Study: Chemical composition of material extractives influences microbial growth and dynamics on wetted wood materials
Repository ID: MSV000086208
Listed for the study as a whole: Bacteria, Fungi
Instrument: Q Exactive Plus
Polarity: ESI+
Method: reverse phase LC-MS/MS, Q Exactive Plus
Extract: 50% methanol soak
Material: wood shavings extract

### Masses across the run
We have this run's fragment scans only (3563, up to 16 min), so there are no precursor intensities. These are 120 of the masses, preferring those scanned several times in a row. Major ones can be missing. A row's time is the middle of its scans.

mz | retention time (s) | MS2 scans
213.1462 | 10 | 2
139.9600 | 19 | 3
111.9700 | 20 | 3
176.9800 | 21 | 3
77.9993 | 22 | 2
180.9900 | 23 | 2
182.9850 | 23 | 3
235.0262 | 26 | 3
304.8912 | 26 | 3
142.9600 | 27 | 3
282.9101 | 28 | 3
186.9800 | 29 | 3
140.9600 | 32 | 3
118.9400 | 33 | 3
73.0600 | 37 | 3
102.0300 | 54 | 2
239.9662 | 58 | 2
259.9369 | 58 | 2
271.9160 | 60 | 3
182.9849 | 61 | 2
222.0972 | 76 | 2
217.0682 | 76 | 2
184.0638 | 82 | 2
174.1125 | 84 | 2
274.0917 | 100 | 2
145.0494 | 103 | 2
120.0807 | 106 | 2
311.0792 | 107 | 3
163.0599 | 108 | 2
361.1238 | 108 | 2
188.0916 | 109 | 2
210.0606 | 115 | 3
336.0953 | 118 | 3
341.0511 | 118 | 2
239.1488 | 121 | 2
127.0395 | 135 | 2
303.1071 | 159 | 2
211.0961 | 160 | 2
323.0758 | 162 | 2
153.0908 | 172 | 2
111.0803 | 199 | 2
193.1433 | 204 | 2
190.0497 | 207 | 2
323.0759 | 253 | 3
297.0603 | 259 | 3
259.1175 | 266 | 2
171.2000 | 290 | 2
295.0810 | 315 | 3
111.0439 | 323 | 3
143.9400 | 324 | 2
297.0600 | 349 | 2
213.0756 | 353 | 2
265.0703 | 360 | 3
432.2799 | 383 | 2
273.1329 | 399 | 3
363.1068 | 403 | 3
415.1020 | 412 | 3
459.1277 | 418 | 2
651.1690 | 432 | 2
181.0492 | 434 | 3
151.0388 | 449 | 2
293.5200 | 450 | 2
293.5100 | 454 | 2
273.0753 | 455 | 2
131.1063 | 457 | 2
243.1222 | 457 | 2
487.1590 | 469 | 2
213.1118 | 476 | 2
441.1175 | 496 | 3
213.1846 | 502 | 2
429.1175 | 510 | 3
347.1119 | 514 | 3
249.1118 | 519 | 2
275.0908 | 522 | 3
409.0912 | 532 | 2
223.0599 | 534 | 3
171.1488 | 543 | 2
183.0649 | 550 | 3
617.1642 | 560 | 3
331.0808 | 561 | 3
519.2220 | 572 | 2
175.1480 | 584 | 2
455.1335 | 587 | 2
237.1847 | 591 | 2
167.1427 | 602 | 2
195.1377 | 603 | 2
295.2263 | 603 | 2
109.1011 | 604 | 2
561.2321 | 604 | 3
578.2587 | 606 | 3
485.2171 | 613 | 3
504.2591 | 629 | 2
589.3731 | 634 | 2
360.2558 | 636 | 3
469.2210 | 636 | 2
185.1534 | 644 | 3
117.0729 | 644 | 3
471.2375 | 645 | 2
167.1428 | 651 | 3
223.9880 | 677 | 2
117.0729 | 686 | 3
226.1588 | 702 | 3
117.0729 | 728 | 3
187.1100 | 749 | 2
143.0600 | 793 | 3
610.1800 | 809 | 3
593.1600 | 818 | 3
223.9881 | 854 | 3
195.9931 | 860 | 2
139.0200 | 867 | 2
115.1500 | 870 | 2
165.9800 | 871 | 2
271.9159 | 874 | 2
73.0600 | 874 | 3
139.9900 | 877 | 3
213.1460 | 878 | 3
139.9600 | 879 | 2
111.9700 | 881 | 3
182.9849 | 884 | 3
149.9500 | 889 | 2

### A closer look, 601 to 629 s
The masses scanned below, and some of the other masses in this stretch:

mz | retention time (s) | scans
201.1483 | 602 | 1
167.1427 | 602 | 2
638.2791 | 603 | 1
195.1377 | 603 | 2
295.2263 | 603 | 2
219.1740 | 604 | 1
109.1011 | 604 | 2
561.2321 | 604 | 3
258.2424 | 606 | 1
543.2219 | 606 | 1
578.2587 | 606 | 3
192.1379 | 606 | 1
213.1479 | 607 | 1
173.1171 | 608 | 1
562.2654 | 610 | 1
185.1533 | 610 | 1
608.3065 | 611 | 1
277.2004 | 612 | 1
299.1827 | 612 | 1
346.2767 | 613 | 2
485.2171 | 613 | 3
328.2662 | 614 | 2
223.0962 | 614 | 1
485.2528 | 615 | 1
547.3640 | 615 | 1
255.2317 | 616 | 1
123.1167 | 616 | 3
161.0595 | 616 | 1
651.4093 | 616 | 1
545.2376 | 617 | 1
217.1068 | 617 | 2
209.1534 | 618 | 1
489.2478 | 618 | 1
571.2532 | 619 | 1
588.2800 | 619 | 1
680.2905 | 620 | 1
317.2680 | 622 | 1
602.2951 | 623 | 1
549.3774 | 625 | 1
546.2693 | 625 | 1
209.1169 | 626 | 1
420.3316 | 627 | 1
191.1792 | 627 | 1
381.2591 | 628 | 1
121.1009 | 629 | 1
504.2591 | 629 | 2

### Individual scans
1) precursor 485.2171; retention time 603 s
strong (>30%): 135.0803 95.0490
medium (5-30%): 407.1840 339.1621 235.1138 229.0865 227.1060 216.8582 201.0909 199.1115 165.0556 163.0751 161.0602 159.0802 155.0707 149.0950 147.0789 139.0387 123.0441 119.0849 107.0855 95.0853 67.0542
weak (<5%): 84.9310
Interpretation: Ion formula probably C27H33O8+. Confidence 0.80.
Peak assignments: 67.0542 C5H7+; 95.0490 C6H7O+; 95.0853 C7H11+; 107.0855 C8H11+; 119.0849 C9H11+; 123.0441 C7H7O2+; 135.0803 C9H11O+; 139.0387 C7H7O3+; 149.0950 C10H13O+; 155.0707 C8H11O3+; 159.0802 C11H11O+; 161.0602 C10H9O2+; 163.0751 C10H11O2+; 199.1115 C14H15O+; 201.0909 C13H13O2+; 227.1060 C15H15O2+; 229.0865 C14H13O3+; 407.1840 C25H27O5+ loss of C2H6O3

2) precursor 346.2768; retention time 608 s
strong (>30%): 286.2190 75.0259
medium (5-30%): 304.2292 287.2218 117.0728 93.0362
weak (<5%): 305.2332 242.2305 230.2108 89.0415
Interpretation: Mass differences fit C3H6 to 304.2292. Candidate ion formulas, none certain: C19H40NO2S+ 0.20. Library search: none.

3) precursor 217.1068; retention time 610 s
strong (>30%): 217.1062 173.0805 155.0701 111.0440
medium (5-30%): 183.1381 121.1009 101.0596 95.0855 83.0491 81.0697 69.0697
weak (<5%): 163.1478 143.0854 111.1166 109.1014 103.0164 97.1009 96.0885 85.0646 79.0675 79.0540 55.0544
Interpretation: Tentatively Lactone G (AA-DEG), O=C1CCCCC(=O)OCCOCCO1 (C10H16O5, [M+H]+). Confidence 0.65.
Peak assignments: 55.0544 C4H7+ loss of C6H10O5; 69.0697 C5H9+ loss of C5H8O5; 79.0540 C6H7+ loss of C4H10O5; 81.0697 C6H9+ loss of C4H8O5; 83.0491 C5H7O+ loss of C5H10O4; 95.0855 C7H11+ loss of C3H6O5; 97.1009 C7H13+ loss of C3H4O5; 101.0596 C5H9O2+ loss of C5H8O3; 111.0440 C6H7O2+ loss of C4H10O3; 111.1166 C8H15+ loss of C2H2O5; 121.1009 C9H13+ loss of CH4O5; 155.0701 C8H11O3+ loss of C2H6O2; 173.0805 C8H13O4+ loss of C2H4O; 217.1062 precursor
Structure candidates, most likely first: 0.65 Lactone G (AA-DEG), O=C1CCCCC(=O)OCCOCCO1 as [M+H]+; 0.07 bis(2-hydroxyethyl) hexanedioate, O=C(CCCCC(=O)OCCO)OCCO as [M+H-H2O]+; 0.06 6-[2-(2-hydroxyethoxy)ethoxy]-6-oxohexanoic acid, O=C(O)CCCCC(=O)OCCOCCO as [M+H-H2O]+; 0.22 not listed

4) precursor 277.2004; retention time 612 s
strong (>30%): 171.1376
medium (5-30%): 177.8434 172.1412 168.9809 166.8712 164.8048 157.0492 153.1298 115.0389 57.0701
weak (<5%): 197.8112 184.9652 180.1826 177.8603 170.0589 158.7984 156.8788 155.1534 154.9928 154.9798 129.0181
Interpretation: Ion formula probably C14H29O5+. Confidence 0.63.
Peak assignments: 57.0701 C4H9+; 115.0389 C5H7O3+; 171.1376 C10H19O2+ loss of C4H10O3
Structure candidates for C14H28O5 [M+H]+, most likely first: 0.20 2-[2-(2-hydroxyethoxy)ethoxy]ethyl 2-ethylhexanoate, CCCCC(CC)C(=O)OCCOCCOCCO; 0.16 2-[2-(2-hydroxyethoxy)ethoxy]ethyl octanoate, CCCCCCCC(=O)OCCOCCOCCO; 0.05 2-[2-(2-hydroxyethoxy)ethoxy]ethyl 6-methylheptanoate, CC(C)CCCCC(=O)OCCOCCOCCO; 0.59 not listed

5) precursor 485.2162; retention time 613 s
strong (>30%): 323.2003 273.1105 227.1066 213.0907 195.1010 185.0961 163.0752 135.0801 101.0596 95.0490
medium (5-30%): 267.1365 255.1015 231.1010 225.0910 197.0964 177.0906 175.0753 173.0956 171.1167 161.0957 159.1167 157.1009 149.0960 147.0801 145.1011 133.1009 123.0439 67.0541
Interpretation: Likely formula C27H32O8 ([M+H]+, ion C27H33O8+). This scan alone may not settle the call. Confidence 0.74.
Peak assignments: 67.0541 C5H7+; 95.0490 C6H7O+; 101.0596 C5H9O2+; 123.0439 C7H7O2+; 133.1009 C10H13+; 135.0801 C9H11O+; 145.1011 C11H13+; 147.0801 C10H11O+; 149.0960 C10H13O+; 157.1009 C12H13+; 159.1167 C12H15+; 161.0957 C11H13O+; 163.0752 C10H11O2+; 171.1167 C13H15+; 173.0956 C12H13O+; 175.0753 C11H11O2+; 177.0906 C11H13O2+; 185.0961 C13H13O+; 195.1010 C11H15O3+; 197.0964 C14H13O+; 213.0907 C14H13O2+; 225.0910 C15H13O2+; 227.1066 C15H15O2+; 231.1010 C14H15O3+; 255.1015 C16H15O3+; 267.1365 C18H19O2+; 273.1105 C16H17O4+; 323.2003 C22H27O2+ loss of C5H6O6
Structure candidates for C27H32O8 [M+H]+, most likely first: 0.35 COC(=O)CC1C(C)(C)C(=O)C2CC3(O)C4=CC(=O)OC(c5ccoc5)C4(C)CCC3C1(C)C2=O; 0.03 COC(=O)CC1C(C)(C)C(=O)C2(O)CC3C4=CC(=O)OC(c5ccoc5)C4(C)CCC3C1(C)C2=O; 0.62 not listed

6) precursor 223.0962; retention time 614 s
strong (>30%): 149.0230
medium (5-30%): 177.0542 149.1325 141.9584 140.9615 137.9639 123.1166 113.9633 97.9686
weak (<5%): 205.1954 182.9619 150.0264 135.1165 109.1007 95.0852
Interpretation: Tentatively Diethyl phthalate, CCOC(=O)c1ccccc1C(=O)OCC (C12H14O4, [M+H]+). Confidence 0.57. Likely class: Benzene and substituted derivatives.
Peak assignments: 123.1166 C9H15+ loss of C3O4; 149.0230 C8H5O3+ loss of C4H10O; 177.0542 C10H9O3+ loss of C2H6O
Structure candidates for C12H14O4 [M+H]+, most likely first: 0.57 Diethyl phthalate, CCOC(=O)c1ccccc1C(=O)OCC; 0.43 not listed

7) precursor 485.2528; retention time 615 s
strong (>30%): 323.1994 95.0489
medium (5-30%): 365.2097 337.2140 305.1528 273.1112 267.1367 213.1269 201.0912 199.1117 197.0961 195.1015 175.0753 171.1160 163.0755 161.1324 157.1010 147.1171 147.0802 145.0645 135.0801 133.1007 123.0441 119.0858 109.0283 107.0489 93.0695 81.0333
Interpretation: Ion formula probably C28H37O7+. Confidence 0.58.
Peak assignments: 81.0333 C5H5O+; 93.0695 C7H9+; 95.0489 C6H7O+; 107.0489 C7H7O+; 109.0283 C6H5O2+; 119.0858 C9H11+; 123.0441 C7H7O2+; 133.1007 C10H13+; 135.0801 C9H11O+; 145.0645 C10H9O+; 147.0802 C10H11O+; 147.1171 C11H15+; 157.1010 C12H13+; 161.1324 C12H17+; 163.0755 C10H11O2+; 171.1160 C13H15+; 175.0753 C11H11O2+; 195.1015 C11H15O3+; 197.0961 C14H13O+; 199.1117 C14H15O+; 201.0912 C13H13O2+; 213.1269 C15H17O+; 267.1367 C18H19O2+; 273.1112 C16H17O4+; 305.1528 C21H21O2+ loss of C7H16O5; 323.1994 C22H27O2+ loss of C6H10O5; 337.2140 C23H29O2+ loss of C5H8O5; 365.2097 C24H29O3+ loss of C4H8O4

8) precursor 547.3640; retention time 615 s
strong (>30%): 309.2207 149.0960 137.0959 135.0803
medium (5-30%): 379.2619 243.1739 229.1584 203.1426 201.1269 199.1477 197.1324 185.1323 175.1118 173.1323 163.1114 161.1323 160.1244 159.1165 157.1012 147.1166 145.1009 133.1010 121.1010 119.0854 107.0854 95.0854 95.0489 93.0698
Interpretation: Likely formula C32H50O7 ([M+H]+, ion C32H51O7+). Confidence 0.79.
Peak assignments: 93.0698 C7H9+; 95.0489 C6H7O+; 95.0854 C7H11+; 107.0854 C8H11+; 119.0854 C9H11+; 121.1010 C9H13+; 133.1010 C10H13+; 135.0803 C9H11O+; 137.0959 C9H13O+; 145.1009 C11H13+; 147.1166 C11H15+; 149.0960 C10H13O+; 157.1012 C12H13+; 159.1165 C12H15+; 160.1244 C12H16+•; 161.1323 C12H17+; 163.1114 C11H15O+; 173.1323 C13H17+; 175.1118 C12H15O+; 185.1323 C14H17+; 197.1324 C15H17+; 199.1477 C15H19+; 201.1269 C14H17O+; 203.1426 C14H19O+; 229.1584 C16H21O+; 243.1739 C17H23O+; 309.2207 C22H29O+

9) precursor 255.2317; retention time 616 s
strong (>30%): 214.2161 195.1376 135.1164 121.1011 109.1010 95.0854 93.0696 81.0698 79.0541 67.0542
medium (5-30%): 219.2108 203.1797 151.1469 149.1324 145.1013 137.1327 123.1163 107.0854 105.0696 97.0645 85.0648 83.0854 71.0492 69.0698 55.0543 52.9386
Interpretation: Ion formula C16H31O2+; adduct and structure open. Confidence 1.00.
Peak assignments: 55.0543 C4H7+; 67.0542 C5H7+ loss of C11H24O2; 69.0698 C5H9+ loss of C11H22O2; 71.0492 C4H7O+ loss of C12H24O; 79.0541 C6H7+; 81.0698 C6H9+ loss of C10H22O2; 83.0854 C6H11+ loss of C10H20O2; 85.0648 C5H9O+ loss of C11H22O; 93.0696 C7H9+; 95.0854 C7H11+ loss of C9H20O2; 97.0645 C6H9O+ loss of C10H22O; 105.0696 C8H9+; 107.0854 C8H11+; 109.1010 C8H13+ loss of C8H18O2; 121.1011 C9H13+; 123.1163 C9H15+ loss of C7H16O2; 135.1164 C10H15+; 137.1327 C10H17+ loss of C6H14O2; 203.1797 C15H23+; 219.2108 C16H27+ loss of 2 H2O

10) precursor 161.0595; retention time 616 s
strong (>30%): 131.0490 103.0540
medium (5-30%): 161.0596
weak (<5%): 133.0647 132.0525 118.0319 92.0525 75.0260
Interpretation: Ion formula C10H9O2+; adduct and structure open. Confidence 1.00.
Peak assignments: 103.0540 C8H7+ loss of C2H2O2; 131.0490 C9H7O+ loss of CH2O; 161.0596 precursor

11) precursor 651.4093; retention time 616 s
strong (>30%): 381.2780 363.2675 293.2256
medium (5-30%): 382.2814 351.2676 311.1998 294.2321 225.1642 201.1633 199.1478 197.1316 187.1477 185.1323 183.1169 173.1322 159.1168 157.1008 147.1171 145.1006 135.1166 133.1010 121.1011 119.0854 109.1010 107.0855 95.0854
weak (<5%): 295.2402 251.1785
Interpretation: Ion formula probably C36H59O10+. Confidence 0.84.
Peak assignments: 95.0854 C7H11+; 107.0855 C8H11+; 109.1010 C8H13+; 119.0854 C9H11+; 121.1011 C9H13+; 133.1010 C10H13+; 135.1166 C10H15+; 145.1006 C11H13+; 147.1171 C11H15+; 157.1008 C12H13+; 159.1168 C12H15+; 173.1322 C13H17+; 183.1169 C14H15+; 185.1323 C14H17+; 187.1477 C14H19+; 197.1316 C15H17+; 199.1478 C15H19+; 201.1633 C15H21+; 225.1642 C17H21+; 251.1785 C19H23+; 293.2256 C22H29+; 295.2402 C22H31+; 311.1998 C21H27O2+; 351.2676 C25H35O+; 381.2780 C26H37O2+

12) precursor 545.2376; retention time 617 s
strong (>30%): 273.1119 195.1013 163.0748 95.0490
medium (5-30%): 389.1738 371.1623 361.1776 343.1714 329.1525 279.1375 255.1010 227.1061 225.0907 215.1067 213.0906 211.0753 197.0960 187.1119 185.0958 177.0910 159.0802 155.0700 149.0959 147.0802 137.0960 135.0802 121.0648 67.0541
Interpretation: Likely formula C29H36O10 ([M+H]+, ion C29H37O10+). Confidence 0.98.
Peak assignments: 67.0541 C5H7+; 95.0490 C6H7O+; 121.0648 C8H9O+; 135.0802 C9H11O+; 137.0960 C9H13O+; 147.0802 C10H11O+; 149.0959 C10H13O+; 155.0700 C8H11O3+; 159.0802 C11H11O+; 163.0748 C10H11O2+; 177.0910 C11H13O2+; 185.0958 C13H13O+; 187.1119 C13H15O+; 195.1013 C11H15O3+; 197.0960 C14H13O+; 211.0753 C14H11O2+; 213.0906 C14H13O2+; 215.1067 C14H15O2+; 225.0907 C15H13O2+; 227.1061 C15H15O2+; 255.1010 C16H15O3+; 273.1119 C16H17O4+; 279.1375 C19H19O2+; 361.1776 C24H25O3+ loss of C5H12O7

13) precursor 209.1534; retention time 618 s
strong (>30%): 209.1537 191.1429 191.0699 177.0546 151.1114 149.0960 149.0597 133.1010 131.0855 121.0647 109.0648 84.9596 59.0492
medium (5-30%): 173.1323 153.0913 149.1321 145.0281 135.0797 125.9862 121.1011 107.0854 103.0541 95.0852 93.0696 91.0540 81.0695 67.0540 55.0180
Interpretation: Ion formula C13H21O2+; adduct and structure open. Confidence 1.00.
Peak assignments: 55.0180 C3H3O+ loss of C10H18O; 59.0492 C3H7O+ loss of C10H14O; 67.0540 C5H7+ loss of C8H14O2; 81.0695 C6H9+ loss of C7H12O2; 91.0540 C7H7+ loss of C6H14O2; 93.0696 C7H9+ loss of C6H12O2; 95.0852 C7H11+ loss of C6H10O2; 103.0541 C8H7+; 107.0854 C8H11+ loss of C5H10O2; 109.0648 C7H9O+ loss of C6H12O; 121.0647 C8H9O+ loss of C5H12O; 121.1011 C9H13+ loss of C4H8O2; 131.0855 C10H11+; 133.1010 C10H13+ loss of C3H8O2; 135.0797 C9H11O+ loss of C4H10O; 149.0960 C10H13O+ loss of C3H8O; 149.1321 C11H17+ loss of C2H4O2; 151.1114 C10H15O+ loss of C3H6O; 153.0913 C9H13O2+ loss of C4H8; 173.1323 C13H17+ loss of 2 H2O; 191.1429 C13H19O+ loss of H2O; 209.1537 precursor

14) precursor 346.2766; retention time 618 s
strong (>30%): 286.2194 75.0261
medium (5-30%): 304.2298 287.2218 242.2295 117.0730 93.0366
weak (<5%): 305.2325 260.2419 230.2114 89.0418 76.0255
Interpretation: Mass differences fit C3H6 to 304.2298. Candidate ion formulas, none certain: C19H40NO2S+ 0.66. If right, neutral C19H39NO2S, [M+H]+. Assuming C19H40NO2S+: fragments: 304.2298 C16H34NO2S+, 286.2194 C16H32NOS+, 230.2114 C13H28NO2+, 117.0730 C6H13S+, 93.0366 C3H9OS+, 75.0261 C3H7S+. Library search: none.

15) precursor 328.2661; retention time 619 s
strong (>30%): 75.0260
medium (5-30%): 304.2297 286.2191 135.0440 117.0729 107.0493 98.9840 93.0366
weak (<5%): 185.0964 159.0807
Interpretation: Mass differences fit C3H6 to 286.2191. Fragments with one fitting formula: 107.0493 C7H7O+. Candidate ion formulas, none certain: C19H38NOS+ 0.12. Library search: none.

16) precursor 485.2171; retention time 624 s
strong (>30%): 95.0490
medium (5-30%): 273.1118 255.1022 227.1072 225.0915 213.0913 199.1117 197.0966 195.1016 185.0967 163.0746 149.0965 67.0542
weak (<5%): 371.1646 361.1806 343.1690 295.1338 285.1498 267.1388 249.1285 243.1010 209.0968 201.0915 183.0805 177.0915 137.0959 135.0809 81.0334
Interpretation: Likely formula C27H32O8 ([M+H]+, ion C27H33O8+). Confidence 0.83. Likely class: Prenol lipids.
Peak assignments: 67.0542 C5H7+; 95.0490 C6H7O+; 149.0965 C10H13O+; 163.0746 C10H11O2+; 185.0967 C13H13O+; 195.1016 C11H15O3+; 197.0966 C14H13O+; 199.1117 C14H15O+; 213.0913 C14H13O2+; 225.0915 C15H13O2+; 227.1072 C15H15O2+; 255.1022 C16H15O3+; 273.1118 C16H17O4+
Structure candidates for C27H32O8 [M+H]+, most likely first: 0.48 COC(=O)CC1C(C)(C)C(=O)C2CC3(O)C4=CC(=O)OC(c5ccoc5)C4(C)CCC3C1(C)C2=O; 0.04 COC(=O)CC1C(C)(C)C(=O)C2(O)CC3C4=CC(=O)OC(c5ccoc5)C4(C)CCC3C1(C)C2=O; 0.48 not listed

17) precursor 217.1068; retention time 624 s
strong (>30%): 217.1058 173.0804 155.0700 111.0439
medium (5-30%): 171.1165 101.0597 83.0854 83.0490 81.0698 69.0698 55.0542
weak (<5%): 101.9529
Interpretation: Tentatively Lactone G (AA-DEG), O=C1CCCCC(=O)OCCOCCO1 (C10H16O5, [M+H]+). Confidence 0.66.
Peak assignments: 55.0542 C4H7+ loss of C6H10O5; 69.0698 C5H9+ loss of C5H8O5; 81.0698 C6H9+ loss of C4H8O5; 83.0490 C5H7O+ loss of C5H10O4; 83.0854 C6H11+ loss of C4H6O5; 101.0597 C5H9O2+ loss of C5H8O3; 111.0439 C6H7O2+ loss of C4H10O3; 155.0700 C8H11O3+ loss of C2H6O2; 173.0804 C8H13O4+ loss of C2H4O; 217.1058 precursor
Structure candidates, most likely first: 0.66 Lactone G (AA-DEG), O=C1CCCCC(=O)OCCOCCO1 as [M+H]+; 0.07 bis(2-hydroxyethyl) hexanedioate, O=C(CCCCC(=O)OCCO)OCCO as [M+H-H2O]+; 0.06 6-[2-(2-hydroxyethoxy)ethoxy]-6-oxohexanoic acid, O=C(O)CCCCC(=O)OCCOCCO as [M+H-H2O]+; 0.21 not listed

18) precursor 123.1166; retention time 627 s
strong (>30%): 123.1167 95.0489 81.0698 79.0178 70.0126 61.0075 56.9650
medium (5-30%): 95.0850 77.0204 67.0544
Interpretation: Ion formula probably C9H15+. May be an in-source fragment.

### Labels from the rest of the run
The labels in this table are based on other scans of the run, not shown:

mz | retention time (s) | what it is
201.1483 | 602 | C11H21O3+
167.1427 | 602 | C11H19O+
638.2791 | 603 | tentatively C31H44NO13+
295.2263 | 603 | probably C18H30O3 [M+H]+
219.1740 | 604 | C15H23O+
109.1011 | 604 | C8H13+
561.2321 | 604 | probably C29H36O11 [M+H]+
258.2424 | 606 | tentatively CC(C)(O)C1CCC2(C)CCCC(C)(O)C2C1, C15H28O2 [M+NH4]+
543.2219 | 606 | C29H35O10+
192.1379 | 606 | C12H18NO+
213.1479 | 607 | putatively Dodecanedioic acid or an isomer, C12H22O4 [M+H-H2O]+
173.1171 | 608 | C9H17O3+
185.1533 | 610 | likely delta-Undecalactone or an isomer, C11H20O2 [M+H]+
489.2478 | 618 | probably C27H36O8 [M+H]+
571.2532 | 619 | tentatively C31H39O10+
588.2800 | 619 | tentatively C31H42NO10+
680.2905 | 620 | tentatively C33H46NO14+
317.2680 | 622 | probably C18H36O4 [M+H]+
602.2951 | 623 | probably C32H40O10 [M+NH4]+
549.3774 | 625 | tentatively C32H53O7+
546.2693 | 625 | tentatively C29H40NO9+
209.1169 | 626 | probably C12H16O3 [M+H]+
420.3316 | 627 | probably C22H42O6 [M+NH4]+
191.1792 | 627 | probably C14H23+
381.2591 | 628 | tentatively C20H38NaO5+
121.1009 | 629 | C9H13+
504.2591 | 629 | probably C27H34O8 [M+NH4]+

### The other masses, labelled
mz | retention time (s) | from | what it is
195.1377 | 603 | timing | probably [M+H-2H2O]+ of the molecule that gives 213.1479 (putatively Dodecanedioic acid or an isomer)
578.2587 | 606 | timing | probably [M+NH4]+ of the molecule that gives 561.2321 (C29H36O11)
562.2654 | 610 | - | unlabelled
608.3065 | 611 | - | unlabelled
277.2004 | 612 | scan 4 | tentatively C14H29O5+
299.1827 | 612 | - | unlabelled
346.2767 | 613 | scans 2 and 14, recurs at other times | unlabelled (perhaps background, or a peak's tail)
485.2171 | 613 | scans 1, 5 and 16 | probably C27H32O8 [M+H]+
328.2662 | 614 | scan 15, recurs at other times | unlabelled (perhaps background, or a peak's tail)
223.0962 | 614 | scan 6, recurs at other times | tentatively Diethyl phthalate, C12H14O4 [M+H]+, usually a lab contaminant (perhaps background, or a peak's tail)
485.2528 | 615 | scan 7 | tentatively C28H37O7+
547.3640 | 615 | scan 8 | probably C32H50O7 [M+H]+
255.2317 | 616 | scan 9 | C16H31O2+
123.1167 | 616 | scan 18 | tentatively C9H15+
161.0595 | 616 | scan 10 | C10H9O2+
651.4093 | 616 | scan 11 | tentatively C36H59O10+
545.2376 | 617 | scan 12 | probably C29H36O10 [M+H]+
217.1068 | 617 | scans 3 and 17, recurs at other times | tentatively Lactone G (AA-DEG), C10H16O5 [M+H]+, usually a lab contaminant (perhaps background, or a peak's tail)
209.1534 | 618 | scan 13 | C13H21O2+

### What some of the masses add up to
- At 604 s, 2 masses probably come from one molecule, C29H36O11: 561.2321 [M+H]+ and 578.2587 [M+NH4]+.
- At 607 s, 2 masses probably come from one molecule, putatively Dodecanedioic acid or an isomer (C12H22O4): 213.1479 [M+H-H2O]+ and 195.1377 [M+H-2H2O]+.